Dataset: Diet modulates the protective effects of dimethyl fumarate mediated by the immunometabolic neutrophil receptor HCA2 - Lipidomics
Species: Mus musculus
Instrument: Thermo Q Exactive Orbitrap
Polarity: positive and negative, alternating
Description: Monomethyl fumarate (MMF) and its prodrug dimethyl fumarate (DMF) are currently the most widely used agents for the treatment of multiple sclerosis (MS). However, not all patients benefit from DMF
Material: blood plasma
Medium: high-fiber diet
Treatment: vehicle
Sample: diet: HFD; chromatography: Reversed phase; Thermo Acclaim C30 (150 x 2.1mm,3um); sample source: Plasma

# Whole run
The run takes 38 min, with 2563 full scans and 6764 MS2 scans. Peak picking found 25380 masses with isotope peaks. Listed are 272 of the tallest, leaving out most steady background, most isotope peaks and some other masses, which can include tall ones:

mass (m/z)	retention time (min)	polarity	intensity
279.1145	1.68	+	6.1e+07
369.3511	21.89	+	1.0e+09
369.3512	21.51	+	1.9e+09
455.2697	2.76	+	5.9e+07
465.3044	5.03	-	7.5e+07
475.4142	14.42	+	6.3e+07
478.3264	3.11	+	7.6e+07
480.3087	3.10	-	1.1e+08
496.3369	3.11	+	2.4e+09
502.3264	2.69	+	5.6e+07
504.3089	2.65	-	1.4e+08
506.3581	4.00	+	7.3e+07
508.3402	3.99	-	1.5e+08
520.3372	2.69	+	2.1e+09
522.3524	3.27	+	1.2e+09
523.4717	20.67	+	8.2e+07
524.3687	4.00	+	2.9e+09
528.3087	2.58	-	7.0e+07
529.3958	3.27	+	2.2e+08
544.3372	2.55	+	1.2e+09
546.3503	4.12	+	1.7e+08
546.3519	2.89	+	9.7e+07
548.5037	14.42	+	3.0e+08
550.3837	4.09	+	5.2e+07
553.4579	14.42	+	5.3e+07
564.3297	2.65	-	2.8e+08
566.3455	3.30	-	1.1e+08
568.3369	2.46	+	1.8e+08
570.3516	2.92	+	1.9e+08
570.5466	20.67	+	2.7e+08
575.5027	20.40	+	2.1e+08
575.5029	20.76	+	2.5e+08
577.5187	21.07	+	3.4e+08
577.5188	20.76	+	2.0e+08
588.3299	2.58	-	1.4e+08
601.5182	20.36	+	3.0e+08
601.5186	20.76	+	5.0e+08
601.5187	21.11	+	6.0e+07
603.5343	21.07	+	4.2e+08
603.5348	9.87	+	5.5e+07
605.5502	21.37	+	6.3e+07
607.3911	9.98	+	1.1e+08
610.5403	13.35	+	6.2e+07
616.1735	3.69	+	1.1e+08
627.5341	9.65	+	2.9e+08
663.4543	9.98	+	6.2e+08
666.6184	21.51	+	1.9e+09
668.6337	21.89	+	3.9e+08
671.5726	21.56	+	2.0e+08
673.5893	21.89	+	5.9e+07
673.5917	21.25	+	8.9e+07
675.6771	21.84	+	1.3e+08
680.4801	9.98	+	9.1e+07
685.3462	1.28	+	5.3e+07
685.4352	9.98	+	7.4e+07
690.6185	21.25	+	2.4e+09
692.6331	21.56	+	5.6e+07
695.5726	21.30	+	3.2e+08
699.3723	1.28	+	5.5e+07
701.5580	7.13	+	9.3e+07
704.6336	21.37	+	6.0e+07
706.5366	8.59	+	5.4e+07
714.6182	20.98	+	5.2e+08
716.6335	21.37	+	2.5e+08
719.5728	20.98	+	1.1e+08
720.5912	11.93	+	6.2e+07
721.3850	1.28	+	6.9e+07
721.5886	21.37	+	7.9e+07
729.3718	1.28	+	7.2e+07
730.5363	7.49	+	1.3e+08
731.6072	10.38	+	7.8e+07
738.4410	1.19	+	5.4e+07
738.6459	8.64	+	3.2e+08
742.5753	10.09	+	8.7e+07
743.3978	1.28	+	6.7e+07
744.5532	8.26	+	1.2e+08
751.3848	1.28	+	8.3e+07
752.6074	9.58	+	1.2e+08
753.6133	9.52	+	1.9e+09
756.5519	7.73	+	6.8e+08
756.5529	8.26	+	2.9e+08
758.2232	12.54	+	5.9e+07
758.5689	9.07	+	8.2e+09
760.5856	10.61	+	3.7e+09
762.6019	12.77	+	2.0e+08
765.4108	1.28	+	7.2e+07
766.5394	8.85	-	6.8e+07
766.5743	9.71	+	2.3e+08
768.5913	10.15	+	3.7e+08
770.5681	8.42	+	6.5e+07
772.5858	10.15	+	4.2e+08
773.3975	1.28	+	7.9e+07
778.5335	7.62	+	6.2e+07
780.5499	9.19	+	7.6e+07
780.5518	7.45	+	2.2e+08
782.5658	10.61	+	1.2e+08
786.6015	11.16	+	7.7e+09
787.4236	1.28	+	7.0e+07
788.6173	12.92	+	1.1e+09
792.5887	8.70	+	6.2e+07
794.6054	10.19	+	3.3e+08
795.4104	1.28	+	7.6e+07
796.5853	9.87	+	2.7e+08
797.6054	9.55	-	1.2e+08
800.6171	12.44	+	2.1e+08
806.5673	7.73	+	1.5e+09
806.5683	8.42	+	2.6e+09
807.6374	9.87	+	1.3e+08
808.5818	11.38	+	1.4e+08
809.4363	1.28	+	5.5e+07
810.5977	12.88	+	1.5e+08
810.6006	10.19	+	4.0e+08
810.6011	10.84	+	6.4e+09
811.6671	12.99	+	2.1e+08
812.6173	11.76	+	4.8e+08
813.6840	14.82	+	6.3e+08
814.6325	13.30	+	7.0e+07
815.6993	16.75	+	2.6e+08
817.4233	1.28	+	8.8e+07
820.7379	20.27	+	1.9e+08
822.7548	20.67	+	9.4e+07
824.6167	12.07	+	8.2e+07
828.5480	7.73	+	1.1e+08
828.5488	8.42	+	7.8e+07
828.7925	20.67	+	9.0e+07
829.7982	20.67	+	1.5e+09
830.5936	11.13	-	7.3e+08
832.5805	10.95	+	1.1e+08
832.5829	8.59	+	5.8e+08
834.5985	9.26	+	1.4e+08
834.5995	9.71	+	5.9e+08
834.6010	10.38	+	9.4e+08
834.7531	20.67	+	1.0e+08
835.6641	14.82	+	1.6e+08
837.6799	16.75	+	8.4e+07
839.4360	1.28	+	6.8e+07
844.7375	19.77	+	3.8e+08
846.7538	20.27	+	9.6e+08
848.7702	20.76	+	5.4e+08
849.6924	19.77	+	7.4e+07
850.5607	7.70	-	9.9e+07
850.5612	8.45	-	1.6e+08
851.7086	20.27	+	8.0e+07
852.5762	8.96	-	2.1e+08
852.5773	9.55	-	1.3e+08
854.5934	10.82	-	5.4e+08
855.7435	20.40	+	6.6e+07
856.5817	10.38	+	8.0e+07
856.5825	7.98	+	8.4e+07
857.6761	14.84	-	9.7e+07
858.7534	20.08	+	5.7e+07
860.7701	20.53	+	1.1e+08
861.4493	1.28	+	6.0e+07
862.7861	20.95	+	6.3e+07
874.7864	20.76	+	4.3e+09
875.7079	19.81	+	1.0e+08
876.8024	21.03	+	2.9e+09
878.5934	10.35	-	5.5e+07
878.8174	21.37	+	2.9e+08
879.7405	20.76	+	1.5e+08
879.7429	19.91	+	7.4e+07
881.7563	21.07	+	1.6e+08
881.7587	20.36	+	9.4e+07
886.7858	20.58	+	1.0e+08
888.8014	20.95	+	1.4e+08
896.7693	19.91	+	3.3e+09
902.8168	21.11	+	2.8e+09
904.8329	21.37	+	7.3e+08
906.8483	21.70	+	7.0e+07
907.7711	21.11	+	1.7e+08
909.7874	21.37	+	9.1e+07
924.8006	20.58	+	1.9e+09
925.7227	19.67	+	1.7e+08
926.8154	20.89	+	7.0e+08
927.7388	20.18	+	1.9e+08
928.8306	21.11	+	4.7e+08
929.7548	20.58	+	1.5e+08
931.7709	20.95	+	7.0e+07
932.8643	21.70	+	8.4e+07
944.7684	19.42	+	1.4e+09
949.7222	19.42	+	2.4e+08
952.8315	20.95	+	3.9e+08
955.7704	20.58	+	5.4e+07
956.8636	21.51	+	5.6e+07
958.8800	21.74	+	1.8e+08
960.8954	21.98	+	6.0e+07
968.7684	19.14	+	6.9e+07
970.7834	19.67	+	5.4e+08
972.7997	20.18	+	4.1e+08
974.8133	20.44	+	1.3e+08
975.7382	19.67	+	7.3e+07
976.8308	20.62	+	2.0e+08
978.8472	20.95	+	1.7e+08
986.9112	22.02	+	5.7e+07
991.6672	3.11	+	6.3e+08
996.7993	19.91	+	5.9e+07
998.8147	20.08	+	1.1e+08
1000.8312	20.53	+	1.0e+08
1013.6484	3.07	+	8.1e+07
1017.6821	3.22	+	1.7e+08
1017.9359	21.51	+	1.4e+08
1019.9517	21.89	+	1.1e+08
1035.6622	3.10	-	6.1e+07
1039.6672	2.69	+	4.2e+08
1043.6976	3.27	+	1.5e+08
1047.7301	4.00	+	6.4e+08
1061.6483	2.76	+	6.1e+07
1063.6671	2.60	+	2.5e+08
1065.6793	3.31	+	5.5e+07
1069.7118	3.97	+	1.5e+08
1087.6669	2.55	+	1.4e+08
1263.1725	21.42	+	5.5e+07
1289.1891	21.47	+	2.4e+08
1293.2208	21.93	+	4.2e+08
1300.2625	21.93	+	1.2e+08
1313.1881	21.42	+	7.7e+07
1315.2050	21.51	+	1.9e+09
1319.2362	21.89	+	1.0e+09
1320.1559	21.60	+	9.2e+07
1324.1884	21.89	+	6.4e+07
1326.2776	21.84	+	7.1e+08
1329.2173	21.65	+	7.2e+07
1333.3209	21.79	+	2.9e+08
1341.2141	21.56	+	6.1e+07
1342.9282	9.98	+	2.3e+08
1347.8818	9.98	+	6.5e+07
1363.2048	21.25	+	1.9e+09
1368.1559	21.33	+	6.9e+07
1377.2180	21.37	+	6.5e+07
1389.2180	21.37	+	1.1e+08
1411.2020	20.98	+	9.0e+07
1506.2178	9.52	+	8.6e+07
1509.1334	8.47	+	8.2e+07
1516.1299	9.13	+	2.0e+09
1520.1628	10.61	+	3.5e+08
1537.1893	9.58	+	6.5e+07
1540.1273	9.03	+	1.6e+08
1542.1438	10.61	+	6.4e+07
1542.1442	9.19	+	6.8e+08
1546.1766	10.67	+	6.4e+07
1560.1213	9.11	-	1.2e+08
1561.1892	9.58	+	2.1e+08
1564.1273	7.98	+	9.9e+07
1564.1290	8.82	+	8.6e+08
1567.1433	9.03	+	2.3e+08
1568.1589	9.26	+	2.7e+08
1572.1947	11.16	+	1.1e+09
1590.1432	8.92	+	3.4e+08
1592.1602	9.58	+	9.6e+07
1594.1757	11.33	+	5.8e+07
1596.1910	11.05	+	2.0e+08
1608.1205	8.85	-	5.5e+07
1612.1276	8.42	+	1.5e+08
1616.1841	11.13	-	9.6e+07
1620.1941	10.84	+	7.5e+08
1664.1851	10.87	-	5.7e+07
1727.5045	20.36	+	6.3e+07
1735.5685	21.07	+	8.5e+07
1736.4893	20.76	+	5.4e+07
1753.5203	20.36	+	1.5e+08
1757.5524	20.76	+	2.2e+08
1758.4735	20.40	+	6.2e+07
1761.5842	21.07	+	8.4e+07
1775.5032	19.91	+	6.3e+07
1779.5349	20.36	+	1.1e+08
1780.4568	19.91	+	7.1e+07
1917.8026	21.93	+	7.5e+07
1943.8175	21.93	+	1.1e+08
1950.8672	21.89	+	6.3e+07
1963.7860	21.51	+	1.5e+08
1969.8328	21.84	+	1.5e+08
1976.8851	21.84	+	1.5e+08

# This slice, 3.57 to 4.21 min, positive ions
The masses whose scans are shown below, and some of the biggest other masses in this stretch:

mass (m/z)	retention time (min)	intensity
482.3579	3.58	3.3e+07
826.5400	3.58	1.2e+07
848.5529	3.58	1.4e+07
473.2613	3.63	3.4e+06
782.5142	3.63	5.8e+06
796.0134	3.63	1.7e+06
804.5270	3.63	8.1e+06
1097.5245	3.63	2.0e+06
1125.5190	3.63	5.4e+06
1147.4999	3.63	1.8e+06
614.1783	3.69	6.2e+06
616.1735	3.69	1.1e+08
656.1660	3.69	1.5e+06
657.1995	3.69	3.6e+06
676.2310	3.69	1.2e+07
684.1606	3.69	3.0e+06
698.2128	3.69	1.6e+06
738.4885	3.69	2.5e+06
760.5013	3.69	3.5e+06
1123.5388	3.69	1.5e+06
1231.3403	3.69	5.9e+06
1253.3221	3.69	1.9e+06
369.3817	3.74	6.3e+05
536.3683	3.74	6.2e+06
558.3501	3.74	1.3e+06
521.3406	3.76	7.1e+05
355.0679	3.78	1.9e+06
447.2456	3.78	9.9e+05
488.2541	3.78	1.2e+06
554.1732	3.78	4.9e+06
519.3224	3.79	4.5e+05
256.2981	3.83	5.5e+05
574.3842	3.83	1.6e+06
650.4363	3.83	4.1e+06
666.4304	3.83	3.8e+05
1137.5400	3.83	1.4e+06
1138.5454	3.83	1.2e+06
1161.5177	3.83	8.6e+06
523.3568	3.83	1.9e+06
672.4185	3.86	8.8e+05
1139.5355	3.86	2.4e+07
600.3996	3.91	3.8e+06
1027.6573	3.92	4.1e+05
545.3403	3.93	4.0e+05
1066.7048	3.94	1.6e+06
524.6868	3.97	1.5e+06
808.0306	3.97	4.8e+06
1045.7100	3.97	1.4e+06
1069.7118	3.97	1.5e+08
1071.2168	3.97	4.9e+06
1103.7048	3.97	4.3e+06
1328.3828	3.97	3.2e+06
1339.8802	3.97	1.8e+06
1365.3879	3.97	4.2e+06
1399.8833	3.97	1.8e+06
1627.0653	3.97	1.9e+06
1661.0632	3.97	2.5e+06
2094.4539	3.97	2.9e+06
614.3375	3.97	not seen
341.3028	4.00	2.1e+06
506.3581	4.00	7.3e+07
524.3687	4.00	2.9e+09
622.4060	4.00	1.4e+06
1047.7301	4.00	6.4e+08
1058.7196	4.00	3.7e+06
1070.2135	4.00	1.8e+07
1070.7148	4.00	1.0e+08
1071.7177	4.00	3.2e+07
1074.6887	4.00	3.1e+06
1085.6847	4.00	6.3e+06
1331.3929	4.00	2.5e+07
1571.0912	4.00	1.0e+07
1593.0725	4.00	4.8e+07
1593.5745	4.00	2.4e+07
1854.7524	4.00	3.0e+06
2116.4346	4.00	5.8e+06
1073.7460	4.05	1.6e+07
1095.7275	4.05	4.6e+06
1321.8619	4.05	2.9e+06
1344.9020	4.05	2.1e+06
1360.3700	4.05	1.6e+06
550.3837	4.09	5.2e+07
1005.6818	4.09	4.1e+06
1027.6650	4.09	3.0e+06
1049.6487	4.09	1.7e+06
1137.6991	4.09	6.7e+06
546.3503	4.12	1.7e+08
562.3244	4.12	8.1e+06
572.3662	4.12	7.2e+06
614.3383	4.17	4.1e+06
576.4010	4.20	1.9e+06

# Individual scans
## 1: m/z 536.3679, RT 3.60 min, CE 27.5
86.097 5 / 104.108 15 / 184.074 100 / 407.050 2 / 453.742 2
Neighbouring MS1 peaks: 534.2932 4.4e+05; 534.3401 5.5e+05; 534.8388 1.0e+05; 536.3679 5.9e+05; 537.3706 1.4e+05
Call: Level 3: LPC 19:1 | C27H54NO7P | [M+H]+.
Peak formulas, by exact mass: 86.097 C5H12N+; 104.108 C5H14NO+; 184.074 C5H15NO4P+

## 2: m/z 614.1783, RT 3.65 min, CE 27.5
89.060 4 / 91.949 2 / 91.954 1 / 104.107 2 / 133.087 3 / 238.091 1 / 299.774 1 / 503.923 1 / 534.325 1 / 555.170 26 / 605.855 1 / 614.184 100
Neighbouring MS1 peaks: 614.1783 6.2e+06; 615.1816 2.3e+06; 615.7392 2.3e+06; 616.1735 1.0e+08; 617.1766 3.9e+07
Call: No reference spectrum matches. No confident formula. Fragments with one fitting formula: 104.107 C5H14NO+, 89.060 C4H9O2+.

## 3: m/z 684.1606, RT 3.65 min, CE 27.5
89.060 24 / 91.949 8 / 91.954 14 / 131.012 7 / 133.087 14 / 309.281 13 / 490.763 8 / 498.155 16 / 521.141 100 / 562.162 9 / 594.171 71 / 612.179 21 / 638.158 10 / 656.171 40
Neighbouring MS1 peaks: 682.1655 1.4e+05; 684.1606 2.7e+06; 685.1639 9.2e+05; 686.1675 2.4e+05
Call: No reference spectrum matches. Tentative formulas, best first: C22H38NO21S+ 0.22. Losses from the precursor: CO to 656.171. Fragments with one fitting formula: 133.087 C6H13O3+, 89.060 C4H9O2+.

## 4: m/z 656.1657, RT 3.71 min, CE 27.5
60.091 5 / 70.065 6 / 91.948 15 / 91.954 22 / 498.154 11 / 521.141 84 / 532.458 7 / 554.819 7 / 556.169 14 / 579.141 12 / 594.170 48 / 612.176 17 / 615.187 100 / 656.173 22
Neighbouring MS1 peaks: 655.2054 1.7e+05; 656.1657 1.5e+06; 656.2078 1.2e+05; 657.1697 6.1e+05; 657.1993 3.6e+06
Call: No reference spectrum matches. No confident formula. Losses from the precursor: CO2 to 612.176. Fragments with one fitting formula: 70.065 C4H8N+.

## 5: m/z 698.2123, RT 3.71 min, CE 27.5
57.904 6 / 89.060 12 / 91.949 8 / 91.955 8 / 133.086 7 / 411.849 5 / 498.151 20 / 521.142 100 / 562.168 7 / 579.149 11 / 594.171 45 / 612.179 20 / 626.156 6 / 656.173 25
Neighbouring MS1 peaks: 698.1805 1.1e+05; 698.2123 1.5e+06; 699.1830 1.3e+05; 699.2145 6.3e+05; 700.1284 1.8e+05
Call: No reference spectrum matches. No confident formula. Fragments with one fitting formula: 89.060 C4H9O2+.

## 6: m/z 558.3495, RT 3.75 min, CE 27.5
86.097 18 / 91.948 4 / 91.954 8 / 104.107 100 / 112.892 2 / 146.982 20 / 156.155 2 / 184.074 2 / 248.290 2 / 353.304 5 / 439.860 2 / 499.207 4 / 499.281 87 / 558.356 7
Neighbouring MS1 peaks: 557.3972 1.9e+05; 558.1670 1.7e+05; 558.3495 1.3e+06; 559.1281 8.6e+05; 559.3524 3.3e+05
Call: Appears at about the same time as scan 1, and together they fit one molecule, C27H54NO7P, as [M+H]+ there and [M+Na]+ here. A weak lead: LPC 19:1, C27H54NO7P, [M+Na]+. (p = 0.94).
Peak formulas, by exact mass: 86.097 C5H12N+; 104.107 C5H14NO+; 146.982 C2H5NaO4P+; 499.281 C24H45NaO7P+ (loss of C3H9N); 558.356 C27H54NNaO7P+ precursor

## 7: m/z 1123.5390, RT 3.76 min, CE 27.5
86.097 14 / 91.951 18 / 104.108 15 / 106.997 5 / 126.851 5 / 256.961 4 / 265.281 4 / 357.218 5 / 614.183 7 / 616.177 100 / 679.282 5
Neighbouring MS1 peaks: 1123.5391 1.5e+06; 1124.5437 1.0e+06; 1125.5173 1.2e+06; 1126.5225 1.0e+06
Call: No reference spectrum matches. No confident formula. Fragments with one fitting formula: 104.108 C5H14NO+, 86.097 C5H12N+.

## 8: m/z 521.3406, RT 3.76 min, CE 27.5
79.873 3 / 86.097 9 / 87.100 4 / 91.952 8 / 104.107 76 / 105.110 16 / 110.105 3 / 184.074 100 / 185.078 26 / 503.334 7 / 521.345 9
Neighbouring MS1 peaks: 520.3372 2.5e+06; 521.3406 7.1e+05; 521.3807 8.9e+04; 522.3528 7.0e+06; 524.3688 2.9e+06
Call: Probably LPC 18:2, C26H50NO7P, as [M+H]+. The selected precursor is its M+1 isotope peak. (p = 0.74)

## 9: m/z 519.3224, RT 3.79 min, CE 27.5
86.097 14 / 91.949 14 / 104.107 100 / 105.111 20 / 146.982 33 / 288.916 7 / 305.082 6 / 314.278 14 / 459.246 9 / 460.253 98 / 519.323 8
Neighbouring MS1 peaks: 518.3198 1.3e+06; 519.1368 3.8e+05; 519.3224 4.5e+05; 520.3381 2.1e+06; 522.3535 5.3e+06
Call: A weak lead: LPC 16:0, C24H50NO7P, [M+Na]+. The selected precursor is its M+1 isotope peak. (p = 0.59)

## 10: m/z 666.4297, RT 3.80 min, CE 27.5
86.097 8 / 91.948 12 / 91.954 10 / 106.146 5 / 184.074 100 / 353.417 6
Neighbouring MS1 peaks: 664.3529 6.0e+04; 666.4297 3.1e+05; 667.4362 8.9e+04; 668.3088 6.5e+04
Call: Best ion formula, uncertain: C33H65NO10P+. (p = 0.51).
Peak formulas, by exact mass: 86.097 C5H12N+; 184.074 C5H15NO4P+; 353.417 C25H53+

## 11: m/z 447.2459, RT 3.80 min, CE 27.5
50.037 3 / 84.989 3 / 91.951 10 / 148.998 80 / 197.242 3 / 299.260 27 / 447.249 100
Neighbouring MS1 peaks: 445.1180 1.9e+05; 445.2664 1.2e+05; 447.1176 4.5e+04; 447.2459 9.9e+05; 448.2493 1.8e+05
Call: Best ion formula, uncertain: C20H41NaO7P+. (p = 0.69). Likely class: Glycerophospholipids.
Peak formulas, by exact mass: 84.989 CH2NaO3+; 148.998 C2H7NaO4P+; 299.260 C18H35O3+; 447.249 C20H41NaO7P+ precursor
Structure candidates for C20H41O7P [M+Na]+, most likely first: CCC(C)CCCCCCCCCCC(=O)OCC(O)COP(=O)(OC)OC, p=0.10; COP(=O)(OC)OCC(O)COC(=O)CCCCCCCCCCCC(C)C, p=0.05; not listed, p=0.85

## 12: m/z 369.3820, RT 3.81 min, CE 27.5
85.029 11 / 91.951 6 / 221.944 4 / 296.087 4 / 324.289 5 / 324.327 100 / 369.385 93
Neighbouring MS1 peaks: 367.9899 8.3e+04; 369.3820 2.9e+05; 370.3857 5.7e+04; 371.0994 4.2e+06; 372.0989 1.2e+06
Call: Best ion formula, uncertain: C23H49N2O+. (p = 0.80).
Peak formulas, by exact mass: 324.327 C21H42NO+ (loss of C2H7N); 369.385 C23H49N2O+ precursor
Structure candidates for C23H48N2O [M+H]+, most likely first: Stearamidopropyl dimethylamine, CCCCCCCCCCCCCCCCCC(=O)NCCCN(C)C, p=0.12; N-[3-(dimethylamino)propyl]-16-methylheptadecanamide, CC(C)CCCCCCCCCCCCCCC(=O)NCCCN(C)C, p=0.08; not listed, p=0.80

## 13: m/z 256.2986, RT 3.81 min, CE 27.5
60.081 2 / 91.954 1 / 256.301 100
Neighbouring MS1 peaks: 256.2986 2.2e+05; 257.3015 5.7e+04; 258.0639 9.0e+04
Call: [M]+ of C17H38N; probably Trimethyltetradecylammonium, CCCCCCCCCCCCCC[N+](C)(C)C or a near isomer. (p = 0.84). Likely class: Organonitrogen compounds.
Peak formulas, by exact mass: 60.081 C3H10N+; 256.301 C17H38N+ precursor
Structure candidates for C17H38N [M]+, most likely first: Trimethyltetradecylammonium, CCCCCCCCCCCCCC[N+](C)(C)C, p=0.46; not listed, p=0.54

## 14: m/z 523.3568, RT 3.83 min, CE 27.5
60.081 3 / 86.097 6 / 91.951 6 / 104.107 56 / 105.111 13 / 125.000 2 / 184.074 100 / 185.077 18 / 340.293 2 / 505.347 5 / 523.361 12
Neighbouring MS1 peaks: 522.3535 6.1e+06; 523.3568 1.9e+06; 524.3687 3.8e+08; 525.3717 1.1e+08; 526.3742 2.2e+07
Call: Ion formula C26H53NO7P+; adduct and structure open. (p = 0.98) Likely class: Glycerophospholipids. The selected precursor is its M+1 isotope peak.

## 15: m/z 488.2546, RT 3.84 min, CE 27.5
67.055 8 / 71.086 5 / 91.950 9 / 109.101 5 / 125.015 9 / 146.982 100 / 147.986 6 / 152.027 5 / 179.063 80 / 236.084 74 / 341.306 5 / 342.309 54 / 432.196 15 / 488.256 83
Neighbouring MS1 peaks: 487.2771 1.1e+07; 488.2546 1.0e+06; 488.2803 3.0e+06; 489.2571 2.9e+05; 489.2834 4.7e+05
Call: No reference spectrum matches. No confident formula. Fragments with one fitting formula: 109.101 C8H13+, 71.086 C5H11+, 67.055 C5H7+. The spectrum may be mixed.

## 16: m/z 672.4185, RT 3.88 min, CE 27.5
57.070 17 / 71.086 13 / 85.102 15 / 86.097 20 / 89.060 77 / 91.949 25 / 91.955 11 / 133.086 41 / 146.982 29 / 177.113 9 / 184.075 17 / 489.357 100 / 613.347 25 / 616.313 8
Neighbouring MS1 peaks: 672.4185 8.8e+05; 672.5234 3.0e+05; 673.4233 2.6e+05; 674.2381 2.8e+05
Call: A weak lead: PC 25:1;O, C33H64NO9P, [M+Na]+. (p = 0.65).
Peak formulas, by exact mass: 57.070 C4H9+; 71.086 C5H11+; 85.102 C6H13+; 86.097 C5H12N+; 146.982 C2H5NaO4P+; 613.347 C30H55NaO9P+ (loss of C3H9N)

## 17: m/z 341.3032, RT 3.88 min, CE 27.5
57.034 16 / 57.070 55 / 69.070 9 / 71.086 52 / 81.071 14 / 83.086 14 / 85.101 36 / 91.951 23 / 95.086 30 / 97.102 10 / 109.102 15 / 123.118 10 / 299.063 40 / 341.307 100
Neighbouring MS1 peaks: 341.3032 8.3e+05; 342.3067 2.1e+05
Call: Probably MG 18:0, C21H42O4, as [M+H-H2O]+. (p = 0.72).
Peak formulas, by exact mass: 57.034 C3H5O+; 57.070 C4H9+; 69.070 C5H9+; 71.086 C5H11+; 81.071 C6H9+; 83.086 C6H11+; 85.101 C6H13+; 95.086 C7H11+; 97.102 C7H13+; 109.102 C8H13+; 123.118 C9H15+; 341.307 C21H41O3+ precursor

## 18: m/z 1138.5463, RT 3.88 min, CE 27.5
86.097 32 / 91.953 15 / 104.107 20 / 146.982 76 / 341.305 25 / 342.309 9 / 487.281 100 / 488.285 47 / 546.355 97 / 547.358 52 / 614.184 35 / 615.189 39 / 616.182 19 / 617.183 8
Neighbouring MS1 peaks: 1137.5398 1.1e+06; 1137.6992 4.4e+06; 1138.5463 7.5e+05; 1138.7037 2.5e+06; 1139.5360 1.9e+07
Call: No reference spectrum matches. No confident formula. Fragments with one fitting formula: 104.107 C5H14NO+, 86.097 C5H12N+. The spectrum may be mixed.

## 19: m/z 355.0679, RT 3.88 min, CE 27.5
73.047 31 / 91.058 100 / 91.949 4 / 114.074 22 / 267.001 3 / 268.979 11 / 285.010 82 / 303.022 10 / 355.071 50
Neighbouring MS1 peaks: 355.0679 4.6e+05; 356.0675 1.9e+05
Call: Likely siloxane background ion. (p = 0.95)

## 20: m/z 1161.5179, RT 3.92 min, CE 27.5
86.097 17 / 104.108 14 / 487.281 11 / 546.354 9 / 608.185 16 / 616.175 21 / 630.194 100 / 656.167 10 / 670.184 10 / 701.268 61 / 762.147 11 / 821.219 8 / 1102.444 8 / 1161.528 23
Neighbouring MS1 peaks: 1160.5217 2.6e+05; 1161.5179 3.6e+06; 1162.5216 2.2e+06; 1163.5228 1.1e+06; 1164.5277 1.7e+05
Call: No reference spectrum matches. No confident formula. Fragments with one fitting formula: 104.108 C5H14NO+, 86.097 C5H12N+.

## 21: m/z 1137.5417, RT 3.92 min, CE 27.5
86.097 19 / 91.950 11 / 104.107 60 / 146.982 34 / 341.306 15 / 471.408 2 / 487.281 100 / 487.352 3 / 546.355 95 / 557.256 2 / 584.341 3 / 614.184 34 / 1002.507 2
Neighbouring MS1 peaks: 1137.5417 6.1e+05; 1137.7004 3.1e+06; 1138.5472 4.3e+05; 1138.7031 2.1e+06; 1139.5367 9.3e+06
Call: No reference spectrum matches. No confident formula. Fragments with one fitting formula: 104.107 C5H14NO+, 86.097 C5H12N+. The spectrum may be mixed.

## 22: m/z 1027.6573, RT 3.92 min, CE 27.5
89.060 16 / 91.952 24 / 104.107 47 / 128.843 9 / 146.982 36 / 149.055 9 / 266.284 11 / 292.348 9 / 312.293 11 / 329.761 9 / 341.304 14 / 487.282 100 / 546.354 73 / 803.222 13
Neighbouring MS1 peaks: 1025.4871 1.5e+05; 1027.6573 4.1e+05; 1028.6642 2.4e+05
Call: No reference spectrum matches. No confident formula. Fragments with one fitting formula: 104.107 C5H14NO+, 89.060 C4H9O2+.

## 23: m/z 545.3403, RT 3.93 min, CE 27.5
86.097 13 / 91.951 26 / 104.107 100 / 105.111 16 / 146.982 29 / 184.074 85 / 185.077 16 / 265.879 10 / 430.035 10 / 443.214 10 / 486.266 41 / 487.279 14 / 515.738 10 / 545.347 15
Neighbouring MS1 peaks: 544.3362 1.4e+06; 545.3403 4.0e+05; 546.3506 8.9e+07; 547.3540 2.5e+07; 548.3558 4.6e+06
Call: [M+Na]+ of LPC 18:1, C26H52NO7P. The selected precursor is its M+1 isotope peak. (p = 0.92)

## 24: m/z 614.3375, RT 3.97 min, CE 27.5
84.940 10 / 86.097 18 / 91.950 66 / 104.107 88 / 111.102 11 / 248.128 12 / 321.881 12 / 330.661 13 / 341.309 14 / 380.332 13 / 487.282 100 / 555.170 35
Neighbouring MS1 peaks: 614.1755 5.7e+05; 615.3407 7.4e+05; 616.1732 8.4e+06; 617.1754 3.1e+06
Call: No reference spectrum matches. No confident formula. Fragments with one fitting formula: 104.107 C5H14NO+, 86.097 C5H12N+.

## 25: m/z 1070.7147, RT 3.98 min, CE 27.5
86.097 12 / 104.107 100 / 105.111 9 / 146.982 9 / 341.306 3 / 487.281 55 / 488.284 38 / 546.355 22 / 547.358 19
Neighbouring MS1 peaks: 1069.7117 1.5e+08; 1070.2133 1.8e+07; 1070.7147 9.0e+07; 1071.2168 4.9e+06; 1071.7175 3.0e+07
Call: Ion formula C52H108N2NaO14P2+; adduct and structure open. The selected precursor is its M+1 isotope peak. (p = 0.97)

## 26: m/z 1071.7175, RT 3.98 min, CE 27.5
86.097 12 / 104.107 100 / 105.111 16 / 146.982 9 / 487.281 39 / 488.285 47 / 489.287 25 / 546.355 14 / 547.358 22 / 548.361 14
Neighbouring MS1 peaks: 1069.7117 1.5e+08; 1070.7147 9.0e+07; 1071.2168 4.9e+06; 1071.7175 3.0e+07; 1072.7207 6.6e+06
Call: Best ion formula, uncertain: C52H108N2NaO14P2+. The selected precursor is its M+2 isotope peak. (p = 0.68)

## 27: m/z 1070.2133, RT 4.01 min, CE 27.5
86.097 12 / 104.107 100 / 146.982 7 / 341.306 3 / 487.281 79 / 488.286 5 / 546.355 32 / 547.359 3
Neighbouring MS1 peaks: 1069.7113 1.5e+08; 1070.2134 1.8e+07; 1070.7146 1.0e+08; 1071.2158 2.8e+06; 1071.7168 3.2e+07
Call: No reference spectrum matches. No confident formula. Fragments with one fitting formula: 104.107 C5H14NO+, 86.097 C5H12N+.

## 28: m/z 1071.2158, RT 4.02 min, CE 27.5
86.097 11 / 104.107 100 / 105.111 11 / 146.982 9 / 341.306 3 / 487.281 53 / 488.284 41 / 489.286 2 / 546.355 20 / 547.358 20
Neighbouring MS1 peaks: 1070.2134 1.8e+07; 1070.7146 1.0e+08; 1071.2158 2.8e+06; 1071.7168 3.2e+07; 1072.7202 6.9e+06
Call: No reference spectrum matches. No confident formula. Fragments with one fitting formula: 104.107 C5H14NO+, 86.097 C5H12N+.

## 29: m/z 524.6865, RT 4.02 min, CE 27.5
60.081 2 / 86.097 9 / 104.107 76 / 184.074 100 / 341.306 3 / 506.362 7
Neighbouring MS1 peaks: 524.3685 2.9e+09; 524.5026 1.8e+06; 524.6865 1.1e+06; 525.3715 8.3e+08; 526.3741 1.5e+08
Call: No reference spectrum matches. No confident formula. Fragments with one fitting formula: 104.107 C5H14NO+, 86.097 C5H12N+. The spectrum may be mixed.

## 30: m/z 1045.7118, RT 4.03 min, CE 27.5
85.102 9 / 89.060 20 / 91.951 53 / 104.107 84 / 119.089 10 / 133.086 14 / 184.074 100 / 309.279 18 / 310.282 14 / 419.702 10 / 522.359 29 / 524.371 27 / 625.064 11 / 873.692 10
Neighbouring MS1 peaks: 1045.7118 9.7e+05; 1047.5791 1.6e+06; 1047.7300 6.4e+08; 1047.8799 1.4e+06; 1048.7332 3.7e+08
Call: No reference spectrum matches. No confident formula. Fragments with one fitting formula: 104.107 C5H14NO+, 89.060 C4H9O2+, 85.102 C6H13+.

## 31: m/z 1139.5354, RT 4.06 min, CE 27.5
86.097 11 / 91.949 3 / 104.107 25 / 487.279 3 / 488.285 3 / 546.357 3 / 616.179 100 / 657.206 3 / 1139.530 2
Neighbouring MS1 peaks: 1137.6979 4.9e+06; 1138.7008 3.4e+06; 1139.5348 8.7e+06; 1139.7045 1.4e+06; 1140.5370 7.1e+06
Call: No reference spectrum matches. No confident formula. Fragments with one fitting formula: 104.107 C5H14NO+, 86.097 C5H12N+.

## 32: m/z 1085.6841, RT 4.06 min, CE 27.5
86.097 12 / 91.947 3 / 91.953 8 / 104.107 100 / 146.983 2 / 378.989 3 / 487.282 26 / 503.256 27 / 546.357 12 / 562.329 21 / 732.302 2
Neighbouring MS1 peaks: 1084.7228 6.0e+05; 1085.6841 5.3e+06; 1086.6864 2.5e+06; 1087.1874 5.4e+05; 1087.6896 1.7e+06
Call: Best ion formula, uncertain: C52H108KN2O14P2+. This ion alone may not settle the call. (p = 0.67).
Peak formulas, by exact mass: 86.097 C5H12N+; 104.107 C5H14NO+

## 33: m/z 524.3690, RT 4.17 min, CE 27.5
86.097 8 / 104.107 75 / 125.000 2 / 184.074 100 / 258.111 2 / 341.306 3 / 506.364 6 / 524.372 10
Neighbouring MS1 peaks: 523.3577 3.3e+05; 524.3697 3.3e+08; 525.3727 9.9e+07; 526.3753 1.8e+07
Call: Lipid: LPC 18:0 (C26H54NO7P, [M+H]+).
Peak formulas, by exact mass: 86.097 C5H12N+; 104.107 C5H14NO+; 184.074 C5H15NO4P+; 506.364 C26H53NO6P+ (loss of H2O); 524.372 C26H55NO7P+ precursor

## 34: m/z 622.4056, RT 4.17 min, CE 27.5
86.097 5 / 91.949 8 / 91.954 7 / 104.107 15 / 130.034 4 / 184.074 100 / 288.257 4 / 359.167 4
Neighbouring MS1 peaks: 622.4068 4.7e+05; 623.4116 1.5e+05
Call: Likely formula C31H61NO9P ([M]+, ion C31H61NO9P+). (p = 0.91). Likely class: Glycerophospholipids.
Peak formulas, by exact mass: 86.097 C5H12N+; 104.107 C5H14NO+; 184.074 C5H15NO4P+

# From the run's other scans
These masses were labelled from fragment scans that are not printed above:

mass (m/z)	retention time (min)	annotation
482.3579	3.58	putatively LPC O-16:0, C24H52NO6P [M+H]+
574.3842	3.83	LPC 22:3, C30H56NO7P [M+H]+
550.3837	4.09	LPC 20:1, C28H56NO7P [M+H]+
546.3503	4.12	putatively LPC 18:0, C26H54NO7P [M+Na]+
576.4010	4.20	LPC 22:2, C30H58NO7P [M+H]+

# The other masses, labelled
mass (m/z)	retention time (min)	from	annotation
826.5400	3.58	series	likely a PEG-type polymer or detergent, in a series 44.026 Da apart in neutral mass
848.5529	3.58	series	likely a PEG-type polymer or detergent, in a series 44.026 Da apart in neutral mass
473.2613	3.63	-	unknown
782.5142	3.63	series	likely a PEG-type polymer or detergent, in a series 44.026 Da apart in neutral mass
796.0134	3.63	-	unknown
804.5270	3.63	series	likely a PEG-type polymer or detergent, in a series 44.026 Da apart in neutral mass
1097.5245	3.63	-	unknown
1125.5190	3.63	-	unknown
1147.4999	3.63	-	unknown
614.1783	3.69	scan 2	unknown
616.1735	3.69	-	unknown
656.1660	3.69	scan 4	unknown
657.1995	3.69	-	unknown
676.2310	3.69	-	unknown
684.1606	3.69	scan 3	unknown
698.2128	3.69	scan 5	unknown
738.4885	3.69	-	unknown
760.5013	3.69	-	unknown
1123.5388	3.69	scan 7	unknown
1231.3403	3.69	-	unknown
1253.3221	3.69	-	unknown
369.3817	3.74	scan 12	tentatively C23H49N2O+
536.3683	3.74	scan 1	LPC 19:1, C27H54NO7P [M+H]+
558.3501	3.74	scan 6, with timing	probably [M+Na]+ of the molecule that gives 536.3683 (LPC 19:1)
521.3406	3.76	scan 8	perhaps an isotope peak of C26H51NO7P+
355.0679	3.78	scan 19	probably a siloxane background ion
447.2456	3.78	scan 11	tentatively C20H41NaO7P+
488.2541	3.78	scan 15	unknown
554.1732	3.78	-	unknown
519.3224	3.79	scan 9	perhaps an isotope peak of C24H50NNaO7P+
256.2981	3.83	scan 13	likely Trimethyltetradecylammonium or an isomer, C17H38N [M]+, usually a lab contaminant
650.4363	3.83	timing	probably [M+H]+ of the molecule that gives 672.4185 (tentatively PC 25:1;O)
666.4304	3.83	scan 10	tentatively C33H65NO10P+
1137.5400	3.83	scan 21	unknown
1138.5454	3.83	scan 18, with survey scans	probably an isotope peak of 1137.5400
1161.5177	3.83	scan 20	unknown
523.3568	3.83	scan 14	perhaps an isotope peak of C26H53NO7P+
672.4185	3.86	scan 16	tentatively PC 25:1;O, C33H64NO9P [M+Na]+
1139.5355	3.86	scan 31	unknown
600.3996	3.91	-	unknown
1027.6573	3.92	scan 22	unknown
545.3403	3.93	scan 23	perhaps an isotope peak of C26H52NNaO7P+
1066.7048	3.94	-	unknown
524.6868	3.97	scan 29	unknown
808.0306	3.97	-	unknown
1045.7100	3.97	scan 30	unknown
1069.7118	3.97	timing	probably [2M+Na]+ of the molecule that gives 524.3687 (LPC 18:0)
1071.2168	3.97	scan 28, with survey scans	probably an isotope peak of 1070.2135
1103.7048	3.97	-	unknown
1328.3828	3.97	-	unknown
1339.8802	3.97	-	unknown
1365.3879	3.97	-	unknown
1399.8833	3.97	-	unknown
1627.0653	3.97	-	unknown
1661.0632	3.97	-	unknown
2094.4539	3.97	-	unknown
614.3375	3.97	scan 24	unknown
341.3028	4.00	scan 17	likely MG 18:0, C21H42O4 [M+H-H2O]+
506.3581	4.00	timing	probably [M+H-H2O]+ of the molecule that gives 524.3687 (LPC 18:0)
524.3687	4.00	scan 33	LPC 18:0, C26H54NO7P [M+H]+
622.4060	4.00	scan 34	probably C31H61NO9P [M]+
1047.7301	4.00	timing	probably [2M+H]+ of the molecule that gives 524.3687 (LPC 18:0)
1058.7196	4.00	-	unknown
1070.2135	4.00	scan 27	unknown
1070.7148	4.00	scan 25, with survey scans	probably an isotope peak of 1069.7118
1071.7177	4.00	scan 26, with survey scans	probably an isotope peak of 1069.7118
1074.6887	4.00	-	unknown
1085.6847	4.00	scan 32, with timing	probably [2M+K]+ of the molecule that gives 524.3687 (LPC 18:0)
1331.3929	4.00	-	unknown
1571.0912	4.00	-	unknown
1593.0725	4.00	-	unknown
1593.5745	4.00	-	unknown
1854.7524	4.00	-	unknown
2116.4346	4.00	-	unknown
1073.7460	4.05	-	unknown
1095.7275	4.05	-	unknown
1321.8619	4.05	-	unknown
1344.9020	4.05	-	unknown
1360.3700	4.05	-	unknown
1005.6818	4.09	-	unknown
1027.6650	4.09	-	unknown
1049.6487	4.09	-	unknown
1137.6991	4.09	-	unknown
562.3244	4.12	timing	probably [M+K]+ of the molecule that gives 546.3503 (putatively LPC 18:0)
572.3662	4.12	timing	probably [M+Na]+ of the molecule that gives 550.3837 (LPC 20:1)
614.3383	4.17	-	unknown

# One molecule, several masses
- At 3.74 min, 2 masses probably come from one molecule, LPC 19:1 (C27H54NO7P): 536.3683 [M+H]+ and 558.3501 [M+Na]+.
- At 3.86 min, 2 masses probably come from one molecule, tentatively PC 25:1;O (C33H64NO9P): 672.4185 [M+Na]+ and 650.4363 [M+H]+.
- At 4.00 min, 5 masses probably come from one molecule, LPC 18:0 (C26H54NO7P): 524.3687 [M+H]+, 506.3581 [M+H-H2O]+, 1047.7301 [2M+H]+, 1069.7118 [2M+Na]+ and 1085.6847 [2M+K]+.
- At 4.09 min, 2 masses probably come from one molecule, LPC 20:1 (C28H56NO7P): 550.3837 [M+H]+ and 572.3662 [M+Na]+.
- At 4.12 min, 2 masses probably come from one molecule, putatively LPC 18:0 (C26H54NO7P): 546.3503 [M+Na]+ and 562.3244 [M+K]+.